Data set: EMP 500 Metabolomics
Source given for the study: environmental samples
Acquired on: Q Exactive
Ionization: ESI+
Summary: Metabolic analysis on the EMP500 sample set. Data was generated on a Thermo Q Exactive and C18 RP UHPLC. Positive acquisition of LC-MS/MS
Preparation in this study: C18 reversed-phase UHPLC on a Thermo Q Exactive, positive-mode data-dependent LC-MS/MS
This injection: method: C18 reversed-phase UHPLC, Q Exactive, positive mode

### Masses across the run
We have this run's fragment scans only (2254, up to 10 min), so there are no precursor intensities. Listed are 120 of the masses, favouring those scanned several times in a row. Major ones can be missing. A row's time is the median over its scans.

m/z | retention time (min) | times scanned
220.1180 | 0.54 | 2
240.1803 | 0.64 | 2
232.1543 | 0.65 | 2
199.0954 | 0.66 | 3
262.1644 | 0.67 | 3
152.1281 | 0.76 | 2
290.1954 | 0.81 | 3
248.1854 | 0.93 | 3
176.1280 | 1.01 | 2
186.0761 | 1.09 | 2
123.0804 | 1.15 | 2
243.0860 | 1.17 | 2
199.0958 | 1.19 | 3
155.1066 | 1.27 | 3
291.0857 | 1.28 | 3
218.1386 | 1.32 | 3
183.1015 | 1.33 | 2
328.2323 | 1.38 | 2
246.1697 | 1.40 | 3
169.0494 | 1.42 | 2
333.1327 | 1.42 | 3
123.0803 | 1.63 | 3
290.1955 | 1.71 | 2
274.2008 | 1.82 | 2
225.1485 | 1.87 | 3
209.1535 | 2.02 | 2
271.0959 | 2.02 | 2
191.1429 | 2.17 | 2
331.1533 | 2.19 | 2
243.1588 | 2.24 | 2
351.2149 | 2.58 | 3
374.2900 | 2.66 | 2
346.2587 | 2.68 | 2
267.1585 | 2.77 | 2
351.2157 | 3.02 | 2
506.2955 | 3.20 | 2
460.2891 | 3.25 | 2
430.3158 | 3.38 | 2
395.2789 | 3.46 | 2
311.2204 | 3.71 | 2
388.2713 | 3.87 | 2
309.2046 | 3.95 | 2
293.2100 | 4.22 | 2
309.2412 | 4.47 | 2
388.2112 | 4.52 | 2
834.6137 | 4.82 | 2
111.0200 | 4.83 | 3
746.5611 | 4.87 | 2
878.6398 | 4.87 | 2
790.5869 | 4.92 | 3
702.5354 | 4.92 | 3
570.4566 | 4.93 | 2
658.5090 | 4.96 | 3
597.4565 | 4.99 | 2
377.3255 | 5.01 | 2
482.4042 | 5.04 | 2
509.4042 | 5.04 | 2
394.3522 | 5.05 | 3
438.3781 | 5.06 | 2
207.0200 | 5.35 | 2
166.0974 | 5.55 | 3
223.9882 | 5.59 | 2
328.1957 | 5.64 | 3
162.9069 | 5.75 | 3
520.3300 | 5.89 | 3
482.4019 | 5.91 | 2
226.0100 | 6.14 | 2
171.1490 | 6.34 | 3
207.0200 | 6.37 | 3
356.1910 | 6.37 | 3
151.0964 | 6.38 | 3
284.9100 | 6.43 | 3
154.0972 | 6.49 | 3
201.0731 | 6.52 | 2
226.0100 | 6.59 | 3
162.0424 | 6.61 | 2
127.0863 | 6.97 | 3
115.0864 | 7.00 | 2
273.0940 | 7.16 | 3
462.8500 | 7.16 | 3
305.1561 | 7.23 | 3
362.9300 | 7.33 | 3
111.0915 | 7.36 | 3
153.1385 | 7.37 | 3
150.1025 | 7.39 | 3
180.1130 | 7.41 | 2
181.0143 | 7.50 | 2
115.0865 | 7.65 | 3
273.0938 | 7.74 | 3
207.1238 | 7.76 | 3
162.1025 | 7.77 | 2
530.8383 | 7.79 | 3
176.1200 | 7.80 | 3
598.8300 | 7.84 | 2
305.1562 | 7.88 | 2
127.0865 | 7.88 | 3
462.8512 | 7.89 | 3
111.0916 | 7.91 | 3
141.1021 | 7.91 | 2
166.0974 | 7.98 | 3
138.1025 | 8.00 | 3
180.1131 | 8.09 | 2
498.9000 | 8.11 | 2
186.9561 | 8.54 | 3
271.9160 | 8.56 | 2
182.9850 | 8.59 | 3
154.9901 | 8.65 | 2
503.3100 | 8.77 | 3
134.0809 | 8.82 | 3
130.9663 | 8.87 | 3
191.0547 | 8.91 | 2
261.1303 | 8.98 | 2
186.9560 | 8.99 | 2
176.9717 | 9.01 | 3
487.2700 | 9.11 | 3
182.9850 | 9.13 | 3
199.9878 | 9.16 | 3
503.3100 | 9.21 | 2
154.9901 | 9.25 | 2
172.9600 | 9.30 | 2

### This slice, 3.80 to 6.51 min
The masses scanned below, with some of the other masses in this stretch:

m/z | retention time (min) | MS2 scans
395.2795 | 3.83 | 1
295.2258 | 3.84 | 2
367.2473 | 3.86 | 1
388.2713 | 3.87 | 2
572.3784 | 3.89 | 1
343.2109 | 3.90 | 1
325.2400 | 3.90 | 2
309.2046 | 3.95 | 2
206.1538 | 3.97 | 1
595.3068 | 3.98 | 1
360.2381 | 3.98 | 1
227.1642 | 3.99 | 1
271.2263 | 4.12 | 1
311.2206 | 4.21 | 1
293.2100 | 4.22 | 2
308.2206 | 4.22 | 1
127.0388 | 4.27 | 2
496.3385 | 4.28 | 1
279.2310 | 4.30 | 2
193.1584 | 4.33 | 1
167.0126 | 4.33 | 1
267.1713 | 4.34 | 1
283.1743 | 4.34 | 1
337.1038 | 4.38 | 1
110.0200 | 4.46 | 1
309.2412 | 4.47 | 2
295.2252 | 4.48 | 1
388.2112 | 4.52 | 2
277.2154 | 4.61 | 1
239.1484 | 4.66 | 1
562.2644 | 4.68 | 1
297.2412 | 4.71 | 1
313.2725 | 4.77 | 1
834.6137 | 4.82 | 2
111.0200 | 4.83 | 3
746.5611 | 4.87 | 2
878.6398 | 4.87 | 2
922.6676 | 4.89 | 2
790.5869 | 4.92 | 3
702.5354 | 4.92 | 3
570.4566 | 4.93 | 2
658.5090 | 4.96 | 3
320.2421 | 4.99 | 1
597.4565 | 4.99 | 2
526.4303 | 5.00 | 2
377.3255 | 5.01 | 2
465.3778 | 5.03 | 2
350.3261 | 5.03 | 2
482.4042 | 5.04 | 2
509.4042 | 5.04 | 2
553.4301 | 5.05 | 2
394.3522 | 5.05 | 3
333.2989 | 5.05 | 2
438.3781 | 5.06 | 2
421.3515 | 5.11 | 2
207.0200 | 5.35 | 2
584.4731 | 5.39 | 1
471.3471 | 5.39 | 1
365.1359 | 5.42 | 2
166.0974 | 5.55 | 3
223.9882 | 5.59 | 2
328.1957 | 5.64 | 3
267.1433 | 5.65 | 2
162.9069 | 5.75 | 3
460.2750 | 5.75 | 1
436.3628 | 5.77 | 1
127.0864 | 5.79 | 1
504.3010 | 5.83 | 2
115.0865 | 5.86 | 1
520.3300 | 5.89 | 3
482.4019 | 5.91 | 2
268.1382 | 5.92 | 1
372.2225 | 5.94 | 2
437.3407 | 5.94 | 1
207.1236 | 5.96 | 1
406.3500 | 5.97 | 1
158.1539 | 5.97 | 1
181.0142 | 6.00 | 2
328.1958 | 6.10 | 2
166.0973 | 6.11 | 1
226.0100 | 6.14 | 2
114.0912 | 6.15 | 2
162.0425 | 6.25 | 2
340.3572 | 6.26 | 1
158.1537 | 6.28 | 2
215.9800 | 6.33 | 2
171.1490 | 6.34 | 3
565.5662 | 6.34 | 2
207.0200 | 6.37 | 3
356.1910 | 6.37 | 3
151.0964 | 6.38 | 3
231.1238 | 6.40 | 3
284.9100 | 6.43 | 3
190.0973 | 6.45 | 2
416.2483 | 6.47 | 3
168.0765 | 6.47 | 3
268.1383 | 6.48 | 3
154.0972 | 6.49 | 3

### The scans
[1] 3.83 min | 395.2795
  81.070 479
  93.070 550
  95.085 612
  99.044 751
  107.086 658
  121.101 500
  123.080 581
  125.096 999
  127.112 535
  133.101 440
Peaks explained: 125.096 C8H13O+, 123.080 C8H11O+, 107.086 C8H11+, 99.044 C5H7O2+, 95.085 C7H11+, 93.070 C7H9+. Ion formula C23H39O5+; adduct and structure open. Estimated probability 0.98.

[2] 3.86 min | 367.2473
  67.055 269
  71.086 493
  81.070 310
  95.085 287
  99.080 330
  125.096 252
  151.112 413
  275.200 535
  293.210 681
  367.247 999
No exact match. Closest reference: FA 18:2;O3 ([M+H-H2O]+ 311.2217), shifted by +56.0262 (+C3H4O). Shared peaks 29, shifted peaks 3. That gives C21H35O5+. The scaffold is a hypothesis.

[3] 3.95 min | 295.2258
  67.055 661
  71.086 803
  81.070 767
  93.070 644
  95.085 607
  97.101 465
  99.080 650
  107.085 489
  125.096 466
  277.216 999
Assigned product ions: 277.216 C18H29O2+, 99.080 C6H11O+, 93.070 C7H9+, 81.070 C6H9+, 71.086 C5H11+, 67.055 C5H7+. Ion formula C18H31O3+; adduct and structure open. Estimated probability 1.00.

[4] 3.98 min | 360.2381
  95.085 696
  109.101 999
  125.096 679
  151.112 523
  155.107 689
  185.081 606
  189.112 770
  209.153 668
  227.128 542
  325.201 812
Assigned product ions: 325.201 C18H29O5+, 109.101 C8H13+. Ion formula C18H34NO6+; adduct and structure open. Estimated probability 1.00.

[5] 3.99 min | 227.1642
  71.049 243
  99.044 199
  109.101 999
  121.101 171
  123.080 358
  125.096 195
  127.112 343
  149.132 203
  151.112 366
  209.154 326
Fragment formulas: 151.112 C10H15O+, 109.101 C8H13+. C13H23O3+; most likely C13H22O3 as [M+H]+. No structure assigned. Estimated probability 0.88.
Chance of each structure for C13H22O3 [M+H]+: 6,6-dimethyl-2,5,10-undecanetrione, CC(=O)CCCC(C)(C)C(=O)CCC(C)=O 0.10; something else 0.90

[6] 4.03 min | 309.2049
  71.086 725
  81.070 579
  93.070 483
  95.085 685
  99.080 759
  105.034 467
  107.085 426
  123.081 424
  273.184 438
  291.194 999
Ion formula C18H29O4+; adduct and structure open. Estimated probability 1.00.

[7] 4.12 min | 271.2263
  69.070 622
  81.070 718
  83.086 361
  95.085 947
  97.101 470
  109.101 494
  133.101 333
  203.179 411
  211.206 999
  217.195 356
Peaks explained: 109.101 C8H13+, 95.085 C7H11+, 81.070 C6H9+, 69.070 C5H9+. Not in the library, but it fragments like FA 18:2;O offset by -26.0157 = -C2H2. 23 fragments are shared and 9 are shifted. Likely C16H30O3, observed as [M+H]+. The scaffold is a hypothesis.

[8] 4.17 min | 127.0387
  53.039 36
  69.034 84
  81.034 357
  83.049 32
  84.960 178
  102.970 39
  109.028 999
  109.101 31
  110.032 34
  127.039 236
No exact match. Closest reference: 3,4-dihydroxyphenylglycol, OCC(O)c1ccc(O)c(O)c1 ([M+H-H2O]+ 153.0546), shifted by -26.0157 (-C2H2). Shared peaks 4, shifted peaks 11. Ion formula C6H7O3+. The formula is firmer than the structure.

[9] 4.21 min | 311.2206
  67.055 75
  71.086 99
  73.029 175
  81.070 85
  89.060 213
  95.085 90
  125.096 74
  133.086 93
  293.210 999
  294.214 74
Fragment formulas: 293.210 C18H29O3+, 95.085 C7H11+, 73.029 C3H5O2+, 71.086 C5H11+. Ion formula C18H31O4+; adduct and structure open. Estimated probability 0.99.

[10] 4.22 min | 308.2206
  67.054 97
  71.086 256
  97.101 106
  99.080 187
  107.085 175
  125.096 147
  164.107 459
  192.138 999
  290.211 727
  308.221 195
Assigned ions: 290.211 C18H28NO2+, 192.138 C12H18NO+, 164.107 C10H14NO+. Ion formula C18H30NO3+; adduct and structure open. Estimated probability 0.99.

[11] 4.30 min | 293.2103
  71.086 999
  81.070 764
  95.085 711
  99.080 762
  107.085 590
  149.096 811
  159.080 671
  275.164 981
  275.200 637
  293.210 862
Fragment formulas: 149.096 C10H13O+, 99.080 C6H11O+, 81.070 C6H9+, 71.086 C5H11+. Ion formula C18H29O3+; adduct and structure open. Estimated probability 1.00.

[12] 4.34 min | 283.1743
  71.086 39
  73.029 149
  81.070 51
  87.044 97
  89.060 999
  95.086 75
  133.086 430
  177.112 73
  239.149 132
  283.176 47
Fragment formulas: 133.086 C6H13O3+, 89.060 C4H9O2+. Formula C12H26O7, ion [M+H]+. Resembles Hexaethylene glycol (OCCOCCOCCOCCOCCOCCO) but not peak for peak; possibly an isomer. Belongs to Organic oxygen compounds / Organooxygen compounds.

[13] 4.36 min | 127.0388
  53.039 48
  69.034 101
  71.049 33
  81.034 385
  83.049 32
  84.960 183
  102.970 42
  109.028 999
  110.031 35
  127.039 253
Fragments: 109.028 C6H5O2+, 81.034 C5H5O+, 69.034 C4H5O+, 53.039 C4H5+. Ion formula C6H7O3+; adduct and structure open. Estimated probability 1.00.

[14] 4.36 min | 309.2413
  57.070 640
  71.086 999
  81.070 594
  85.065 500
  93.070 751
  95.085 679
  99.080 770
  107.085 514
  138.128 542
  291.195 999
Ion formula C19H33O3+; adduct and structure open. Estimated probability 0.99. Likely class: Fatty Acyls.

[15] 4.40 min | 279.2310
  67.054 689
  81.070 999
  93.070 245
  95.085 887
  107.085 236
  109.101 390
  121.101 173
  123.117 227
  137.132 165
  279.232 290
Peaks explained: 95.085 C7H11+, 81.070 C6H9+. Ion formula C18H31O2+; adduct and structure open. Estimated probability 1.00. Likely class: Fatty Acyls.

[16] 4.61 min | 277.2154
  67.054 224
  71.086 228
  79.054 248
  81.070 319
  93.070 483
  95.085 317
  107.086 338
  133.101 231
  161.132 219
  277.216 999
Fragments: 107.086 C8H11+, 93.070 C7H9+, 81.070 C6H9+. Ion formula C18H29O2+; adduct and structure open. Possibly formed in the source. Estimated probability 1.00.

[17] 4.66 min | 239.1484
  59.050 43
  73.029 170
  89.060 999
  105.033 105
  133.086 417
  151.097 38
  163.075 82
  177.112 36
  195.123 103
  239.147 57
Assigned product ions: 133.086 C6H13O3+, 89.060 C4H9O2+, 73.029 C3H5O2+. Ion formula C10H23O6+; adduct and structure open. Possibly formed in the source. Estimated probability 1.00.

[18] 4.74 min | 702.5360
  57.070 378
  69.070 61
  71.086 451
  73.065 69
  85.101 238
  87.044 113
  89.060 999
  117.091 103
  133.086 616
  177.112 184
Fragment formulas: 133.086 C6H13O3+, 89.060 C4H9O2+, 71.086 C5H11+. C35H76NO12+; most likely C35H72O12 as [M+NH4]+. No structure assigned. Estimated probability 0.96. Likely class: Organooxygen compounds.

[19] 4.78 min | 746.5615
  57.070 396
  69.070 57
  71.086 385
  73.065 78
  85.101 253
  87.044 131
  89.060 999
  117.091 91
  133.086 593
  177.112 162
Peaks explained: 177.112 C8H17O4+, 133.086 C6H13O3+, 89.060 C4H9O2+, 85.101 C6H13+, 71.086 C5H11+, 57.070 C4H9+. C37H80NO13+; most likely C37H76O13 as [M+NH4]+. No structure assigned. Estimated probability 0.98. Likely class: Organooxygen compounds.

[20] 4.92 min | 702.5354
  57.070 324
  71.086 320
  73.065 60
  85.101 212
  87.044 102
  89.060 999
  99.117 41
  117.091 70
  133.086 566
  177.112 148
C35H76NO12+; most likely C35H72O12 as [M+NH4]+. No structure assigned. Estimated probability 0.96. Likely class: Organooxygen compounds.

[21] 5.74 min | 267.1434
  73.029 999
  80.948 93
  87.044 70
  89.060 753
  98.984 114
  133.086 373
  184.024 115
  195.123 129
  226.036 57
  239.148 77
Assigned product ions: 239.148 C10H23O6+, 195.123 C8H19O5+, 133.086 C6H13O3+, 89.060 C4H9O2+, 87.044 C4H7O2+, 73.029 C3H5O2+. C11H23O7+; most likely C11H22O7 as [M+H]+. No structure assigned. Estimated probability 0.98. Likely class: Carboxylic acids and derivatives.
Chance of each structure for C11H22O7 [M+H]+: O=COCCOCCOCCOCCOCCO (in silico) 0.21; something else 0.79

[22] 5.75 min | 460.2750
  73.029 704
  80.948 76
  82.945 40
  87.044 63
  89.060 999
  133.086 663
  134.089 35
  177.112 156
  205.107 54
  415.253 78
Assigned ions: 89.060 C4H9O2+, 73.029 C3H5O2+. C19H42NO11+; most likely C19H38O11 as [M+NH4]+. No structure assigned. Estimated probability 0.96. Likely class: Carboxylic acids and derivatives.
Chance of each structure for C19H38O11 [M+NH4]+: O=COCCOCCOCCOCCOCCOCCOCCOCCOCCO (in silico) 0.21; something else 0.79

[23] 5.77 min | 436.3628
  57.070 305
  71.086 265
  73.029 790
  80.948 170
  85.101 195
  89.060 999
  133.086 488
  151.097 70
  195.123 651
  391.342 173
Fragments: 195.123 C8H19O5+, 73.029 C3H5O2+, 57.070 C4H9+. C23H50NO6+; most likely C23H46O6 as [M+NH4]+. No structure assigned. Estimated probability 0.90.
Chance of each structure for C23H46O6 [M+NH4]+: CCCCCCCCCCCCCCOCCOCCOCCOCCOC=O (in silico) 0.21; something else 0.79

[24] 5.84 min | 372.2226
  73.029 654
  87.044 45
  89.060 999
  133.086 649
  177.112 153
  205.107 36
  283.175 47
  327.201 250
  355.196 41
Peaks explained: 327.201 C14H31O8+, 133.086 C6H13O3+, 89.060 C4H9O2+, 73.029 C3H5O2+. C15H34NO9+; most likely C15H30O9 as [M+NH4]+. No structure assigned. Estimated probability 0.99. Likely class: Carboxylic acids and derivatives.
Chance of each structure for C15H30O9 [M+NH4]+: O=COCCOCCOCCOCCOCCOCCOCCO (in silico) 0.22; O=C(O)CCOCCOCCOCCOCCOCCOCCO 0.05; something else 0.73

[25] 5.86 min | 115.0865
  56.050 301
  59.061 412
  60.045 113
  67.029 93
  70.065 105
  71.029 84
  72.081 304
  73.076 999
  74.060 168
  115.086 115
Fragments: 73.076 C3H9N2+, 72.081 C4H10N+, 59.061 C2H7N2+. C5H11N2O+; most likely C5H10N2O as [M+H]+. No structure assigned. Estimated probability 0.90.
Chance of each structure for C5H10N2O [M+H]+: N-(1-aminopropylidene)acetamide, CCC(N)=NC(C)=O 0.06; N-ethanimidoyl-N-methylacetamide, CC(=N)N(C)C(C)=O 0.05; something else 0.89

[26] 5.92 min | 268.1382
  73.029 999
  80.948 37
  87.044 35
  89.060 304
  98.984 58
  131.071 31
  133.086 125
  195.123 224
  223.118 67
Fragment formulas: 89.060 C4H9O2+, 73.029 C3H5O2+. C10H22NO7+; most likely C10H18O7 as [M+NH4]+. No structure assigned. Estimated probability 0.97. Likely class: Carboxylic acids and derivatives.
Chance of each structure for C10H18O7 [M+NH4]+: 2-[2-[2-(2-formyloxyethoxy)ethoxy]ethoxy]ethyl formate, O=COCCOCCOCCOCCOC=O 0.44; O=CC(=O)OCCOCCOCCOCCO (in silico) 0.06; something else 0.50

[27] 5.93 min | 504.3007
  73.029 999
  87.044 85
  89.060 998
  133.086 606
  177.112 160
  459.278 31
Fragment formulas: 177.112 C8H17O4+, 133.086 C6H13O3+, 89.060 C4H9O2+, 87.044 C4H7O2+, 73.029 C3H5O2+. C21H46NO12+; most likely C21H42O12 as [M+NH4]+. No structure assigned. Estimated probability 0.93. Likely class: Carboxylic acids and derivatives.

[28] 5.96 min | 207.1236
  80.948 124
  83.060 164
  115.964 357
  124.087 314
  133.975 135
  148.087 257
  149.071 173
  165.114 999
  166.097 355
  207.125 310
Fragment formulas: 166.097 C8H12N3O+, 165.114 C8H13N4+, 149.071 C8H9N2O+, 148.087 C8H10N3+, 124.087 C6H10N3+, 83.060 C4H7N2+. Ion formula C10H15N4O+; adduct and structure open. Estimated probability 0.95.

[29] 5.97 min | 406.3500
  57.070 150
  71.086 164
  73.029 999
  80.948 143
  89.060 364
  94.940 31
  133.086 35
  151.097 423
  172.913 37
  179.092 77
Fragment formulas: 179.092 C7H15O5+, 151.097 C6H15O4+, 73.029 C3H5O2+, 71.086 C5H11+, 57.070 C4H9+. C22H48NO5+; most likely C22H44O5 as [M+NH4]+. No structure assigned. Estimated probability 0.91.
Chance of each structure for C22H44O5 [M+NH4]+: CCCCCCCCCCCCCCCOCCOCCOCCOC=O (in silico) 0.16; something else 0.84

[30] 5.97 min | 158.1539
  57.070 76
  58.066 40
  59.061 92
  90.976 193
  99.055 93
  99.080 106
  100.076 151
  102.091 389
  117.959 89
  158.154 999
Ion formula C9H20NO+; adduct and structure open. Estimated probability 0.98.
Chance of each structure: 4-(tert-butylamino)pentan-2-one, CC(=O)CC(C)NC(C)(C)C as [M+H]+ 0.05; trimethyl-(4-methyl-2-oxopentyl)azanium, CC(C)CC(=O)C[N+](C)(C)C as [M]+ 0.05; something else 0.90

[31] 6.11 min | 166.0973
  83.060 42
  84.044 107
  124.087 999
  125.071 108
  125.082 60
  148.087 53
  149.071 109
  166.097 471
Peaks explained: 149.071 C8H9N2O+, 125.071 C6H9N2O+, 124.087 C6H10N3+, 84.044 C4H6NO+. Ion formula C8H12N3O+; adduct and structure open. Estimated probability 1.00.

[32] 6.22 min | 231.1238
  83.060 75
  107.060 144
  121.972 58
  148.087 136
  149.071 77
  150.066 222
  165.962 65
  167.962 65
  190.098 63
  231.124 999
Fragment formulas: 150.066 C7H8N3O+, 148.087 C8H10N3+, 107.060 C6H7N2+. C12H15N4O+; most likely C12H14N4O as [M+H]+. No structure assigned. Estimated probability 0.95.
Chance of each structure for C12H14N4O [M+H]+: Cc1cc(-n2c(C)nc(C)cc2=O)nc(C)n1 (in silico) 0.06; Cc1cc(N2N=C(C3CC3)CC2=O)nc(C)n1 0.04; something else 0.90

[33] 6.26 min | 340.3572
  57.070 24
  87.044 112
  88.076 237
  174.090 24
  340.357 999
Assigned product ions: 88.076 C4H10NO+, 57.070 C4H9+. Ion formula C22H46NO+; adduct and structure open. Estimated probability 0.96.
Chance of each structure for C22H45NO [M+H]+: Docosanamide, CCCCCCCCCCCCCCCCCCCCCC(N)=O 0.28; 4-octadecylmorpholine, CCCCCCCCCCCCCCCCCCN1CCOCC1 0.08; 4-(16-methylheptadecyl)morpholine, CC(C)CCCCCCCCCCCCCCCN1CCOCC1 0.04; something else 0.60

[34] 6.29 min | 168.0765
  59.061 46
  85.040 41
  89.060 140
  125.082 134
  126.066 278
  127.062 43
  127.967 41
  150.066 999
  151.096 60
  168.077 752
Fragment formulas: 150.066 C7H8N3O+, 126.066 C5H8N3O+, 59.061 C2H7N2+. Ion formula C7H10N3O2+; adduct and structure open. Estimated probability 1.00.

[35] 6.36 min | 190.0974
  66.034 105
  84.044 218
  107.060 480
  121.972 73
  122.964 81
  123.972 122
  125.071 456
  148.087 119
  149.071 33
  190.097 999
Fragments: 149.071 C8H9N2O+, 148.087 C8H10N3+, 125.071 C6H9N2O+, 107.060 C6H7N2+, 84.044 C4H6NO+, 66.034 C4H4N+. C10H12N3O+; most likely C10H11N3O as [M+H]+. No structure assigned. Estimated probability 0.92.
Chance of each structure for C10H11N3O [M+H]+: Cc1cc(C)n2c(=O)cc(C)nc2n1 (in silico) 0.20; something else 0.80

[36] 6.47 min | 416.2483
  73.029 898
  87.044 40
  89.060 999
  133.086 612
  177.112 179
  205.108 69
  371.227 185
Fragment formulas: 371.227 C16H35O9+, 133.086 C6H13O3+, 89.060 C4H9O2+, 73.029 C3H5O2+. C17H38NO10+; most likely C17H34O10 as [M+NH4]+. No structure assigned. Estimated probability 0.90. Likely class: Carboxylic acids and derivatives.
Chance of each structure for C17H34O10 [M+NH4]+: O=COCCOCCOCCOCCOCCOCCOCCOCCO (in silico) 0.21; something else 0.79

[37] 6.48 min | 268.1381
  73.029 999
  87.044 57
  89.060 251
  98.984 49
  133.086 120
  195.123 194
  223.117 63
Assigned ions: 89.060 C4H9O2+, 73.029 C3H5O2+. C10H22NO7+; most likely C10H18O7 as [M+NH4]+. No structure assigned. Estimated probability 0.97.
Chance of each structure for C10H18O7 [M+NH4]+: 2-[2-[2-(2-formyloxyethoxy)ethoxy]ethoxy]ethyl formate, O=COCCOCCOCCOCCOC=O 0.44; O=CC(=O)OCCOCCOCCOCCO (in silico) 0.06; something else 0.50

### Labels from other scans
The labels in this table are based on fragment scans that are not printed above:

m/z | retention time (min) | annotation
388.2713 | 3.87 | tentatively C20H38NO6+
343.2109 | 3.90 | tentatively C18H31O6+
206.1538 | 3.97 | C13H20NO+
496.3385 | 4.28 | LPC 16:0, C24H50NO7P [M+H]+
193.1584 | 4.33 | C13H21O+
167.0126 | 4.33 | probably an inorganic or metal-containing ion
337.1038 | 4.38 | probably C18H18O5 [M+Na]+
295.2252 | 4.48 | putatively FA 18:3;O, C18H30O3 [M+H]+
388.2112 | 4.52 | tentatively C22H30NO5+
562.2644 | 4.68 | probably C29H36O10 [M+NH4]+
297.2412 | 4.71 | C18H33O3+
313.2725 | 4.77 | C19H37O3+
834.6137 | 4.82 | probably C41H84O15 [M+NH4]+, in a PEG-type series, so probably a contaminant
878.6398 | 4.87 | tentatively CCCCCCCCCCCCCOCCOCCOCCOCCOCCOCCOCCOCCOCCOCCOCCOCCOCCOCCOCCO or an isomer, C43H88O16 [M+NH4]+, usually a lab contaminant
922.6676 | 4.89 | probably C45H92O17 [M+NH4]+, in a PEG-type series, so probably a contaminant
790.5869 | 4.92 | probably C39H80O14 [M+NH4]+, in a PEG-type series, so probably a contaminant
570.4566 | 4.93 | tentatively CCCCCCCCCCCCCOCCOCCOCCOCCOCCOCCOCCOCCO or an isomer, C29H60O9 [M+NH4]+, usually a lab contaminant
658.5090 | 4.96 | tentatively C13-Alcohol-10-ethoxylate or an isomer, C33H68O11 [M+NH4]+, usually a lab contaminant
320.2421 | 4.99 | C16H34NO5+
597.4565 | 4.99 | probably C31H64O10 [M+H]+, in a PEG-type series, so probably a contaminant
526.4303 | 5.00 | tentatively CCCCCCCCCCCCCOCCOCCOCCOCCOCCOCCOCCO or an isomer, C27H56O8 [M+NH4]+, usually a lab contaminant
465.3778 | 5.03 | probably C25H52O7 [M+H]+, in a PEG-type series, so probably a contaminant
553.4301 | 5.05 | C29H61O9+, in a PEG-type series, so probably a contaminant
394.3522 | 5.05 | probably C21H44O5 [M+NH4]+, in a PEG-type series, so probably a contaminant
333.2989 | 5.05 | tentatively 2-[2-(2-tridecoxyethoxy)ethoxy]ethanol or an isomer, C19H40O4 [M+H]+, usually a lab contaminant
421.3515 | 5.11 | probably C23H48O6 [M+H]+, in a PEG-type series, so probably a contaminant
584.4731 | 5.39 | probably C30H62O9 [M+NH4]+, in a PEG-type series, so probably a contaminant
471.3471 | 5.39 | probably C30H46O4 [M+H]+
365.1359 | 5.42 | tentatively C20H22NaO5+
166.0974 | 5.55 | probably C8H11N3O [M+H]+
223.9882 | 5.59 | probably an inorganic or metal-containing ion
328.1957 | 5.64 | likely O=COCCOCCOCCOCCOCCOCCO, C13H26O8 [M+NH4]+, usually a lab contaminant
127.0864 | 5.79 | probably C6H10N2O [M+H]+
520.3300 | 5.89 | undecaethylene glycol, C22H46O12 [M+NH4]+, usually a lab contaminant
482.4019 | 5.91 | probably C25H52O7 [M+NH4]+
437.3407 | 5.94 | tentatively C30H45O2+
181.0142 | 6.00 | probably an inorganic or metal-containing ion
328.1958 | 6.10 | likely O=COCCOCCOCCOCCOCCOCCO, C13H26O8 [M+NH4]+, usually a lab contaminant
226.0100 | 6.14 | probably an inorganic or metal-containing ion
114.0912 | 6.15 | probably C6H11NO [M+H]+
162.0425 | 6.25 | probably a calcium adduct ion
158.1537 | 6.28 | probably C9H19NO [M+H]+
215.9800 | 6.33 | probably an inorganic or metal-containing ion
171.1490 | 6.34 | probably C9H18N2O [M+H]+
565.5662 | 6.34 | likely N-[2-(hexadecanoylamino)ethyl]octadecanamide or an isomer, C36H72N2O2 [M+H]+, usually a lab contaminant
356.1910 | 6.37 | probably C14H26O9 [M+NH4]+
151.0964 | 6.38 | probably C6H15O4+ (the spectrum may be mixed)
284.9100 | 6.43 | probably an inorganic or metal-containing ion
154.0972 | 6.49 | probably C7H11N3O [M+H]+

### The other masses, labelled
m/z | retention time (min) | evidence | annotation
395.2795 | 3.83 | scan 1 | C23H39O5+
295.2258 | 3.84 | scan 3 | C18H31O3+
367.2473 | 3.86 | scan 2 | C21H35O5+
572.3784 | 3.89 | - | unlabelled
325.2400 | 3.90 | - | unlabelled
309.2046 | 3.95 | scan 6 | C18H29O4+
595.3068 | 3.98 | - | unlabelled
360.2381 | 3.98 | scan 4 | C18H34NO6+
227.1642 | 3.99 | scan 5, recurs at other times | probably C13H22O3 [M+H]+ (perhaps background, or a peak's tail)
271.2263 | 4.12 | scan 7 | probably C16H30O3 [M+H]+
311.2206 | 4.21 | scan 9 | C18H31O4+
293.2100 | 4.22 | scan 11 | C18H29O3+
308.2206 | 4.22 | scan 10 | C18H30NO3+
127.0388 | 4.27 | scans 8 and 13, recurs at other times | C6H7O3+ (perhaps background, or a peak's tail)
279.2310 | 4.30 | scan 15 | C18H31O2+
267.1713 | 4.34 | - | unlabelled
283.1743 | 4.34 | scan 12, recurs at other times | tentatively Hexaethylene glycol or an isomer, C12H26O7 [M+H]+, usually a lab contaminant (perhaps background, or a peak's tail)
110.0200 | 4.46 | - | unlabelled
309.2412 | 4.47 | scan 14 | C19H33O3+
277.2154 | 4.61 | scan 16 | C18H29O2+
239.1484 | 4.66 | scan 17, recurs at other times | C10H23O6+ (perhaps background, or a peak's tail)
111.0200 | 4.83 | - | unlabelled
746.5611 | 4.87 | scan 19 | probably C37H76O13 [M+NH4]+, in a PEG-type series, so probably a contaminant
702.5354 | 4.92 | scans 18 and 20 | probably C35H72O12 [M+NH4]+, in a PEG-type series, so probably a contaminant
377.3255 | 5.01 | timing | probably [M+H]+ of the molecule that gives 394.3522 (C21H44O5), in a PEG-type series, so probably a contaminant
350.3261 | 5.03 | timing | probably [M+NH4]+ of the molecule that gives 333.2989 (tentatively 2-[2-(2-tridecoxyethoxy)ethoxy]ethanol or an isomer), usually a lab contaminant
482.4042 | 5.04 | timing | probably [M+NH4]+ of the molecule that gives 465.3778 (C25H52O7), in a PEG-type series, so probably a contaminant
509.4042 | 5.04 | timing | probably [M+H]+ of the molecule that gives 526.4303 (tentatively CCCCCCCCCCCCCOCCOCCOCCOCCOCCOCCOCCO or an isomer), usually a lab contaminant
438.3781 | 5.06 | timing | probably [M+NH4]+ of the molecule that gives 421.3515 (C23H48O6), in a PEG-type series, so probably a contaminant
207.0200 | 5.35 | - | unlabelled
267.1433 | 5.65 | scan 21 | probably C11H22O7 [M+H]+
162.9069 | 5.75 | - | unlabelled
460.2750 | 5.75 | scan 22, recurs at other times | probably C19H38O11 [M+NH4]+ (perhaps background, or a peak's tail)
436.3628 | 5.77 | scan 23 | probably C23H46O6 [M+NH4]+
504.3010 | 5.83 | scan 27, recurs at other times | probably C21H42O12 [M+NH4]+ (perhaps background, or a peak's tail)
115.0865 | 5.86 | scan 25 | probably C5H10N2O [M+H]+
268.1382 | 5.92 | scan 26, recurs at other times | probably C10H18O7 [M+NH4]+ (perhaps background, or a peak's tail)
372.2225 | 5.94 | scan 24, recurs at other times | probably C15H30O9 [M+NH4]+ (perhaps background, or a peak's tail)
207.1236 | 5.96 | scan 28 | C10H15N4O+
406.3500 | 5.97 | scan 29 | probably C22H44O5 [M+NH4]+
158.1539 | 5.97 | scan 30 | C9H20NO+
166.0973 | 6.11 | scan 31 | C8H12N3O+
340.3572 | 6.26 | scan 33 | C22H46NO+
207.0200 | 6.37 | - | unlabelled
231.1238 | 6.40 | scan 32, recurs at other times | probably C12H14N4O [M+H]+ (perhaps background, or a peak's tail)
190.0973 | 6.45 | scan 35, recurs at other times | probably C10H11N3O [M+H]+ (perhaps background, or a peak's tail)
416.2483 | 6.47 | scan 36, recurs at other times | probably C17H34O10 [M+NH4]+ (perhaps background, or a peak's tail)
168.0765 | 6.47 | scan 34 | C7H10N3O2+
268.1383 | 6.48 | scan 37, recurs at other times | probably C10H18O7 [M+NH4]+ (perhaps background, or a peak's tail)

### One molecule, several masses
- At 5.00 min, 2 masses probably come from one molecule, tentatively CCCCCCCCCCCCCOCCOCCOCCOCCOCCOCCOCCO or an isomer (C27H56O8), usually a lab contaminant: 526.4303 [M+NH4]+ and 509.4042 [M+H]+.
- At 5.03 min, 2 masses probably come from one molecule, C25H52O7, in a PEG-type series, so probably a contaminant: 465.3778 [M+H]+ and 482.4042 [M+NH4]+.
- At 5.05 min, 2 masses probably come from one molecule, C21H44O5, in a PEG-type series, so probably a contaminant: 394.3522 [M+NH4]+ and 377.3255 [M+H]+.
- At 5.05 min, 2 masses probably come from one molecule, tentatively 2-[2-(2-tridecoxyethoxy)ethoxy]ethanol or an isomer (C19H40O4), usually a lab contaminant: 333.2989 [M+H]+ and 350.3261 [M+NH4]+.
- At 5.11 min, 2 masses probably come from one molecule, C23H48O6, in a PEG-type series, so probably a contaminant: 421.3515 [M+H]+ and 438.3781 [M+NH4]+.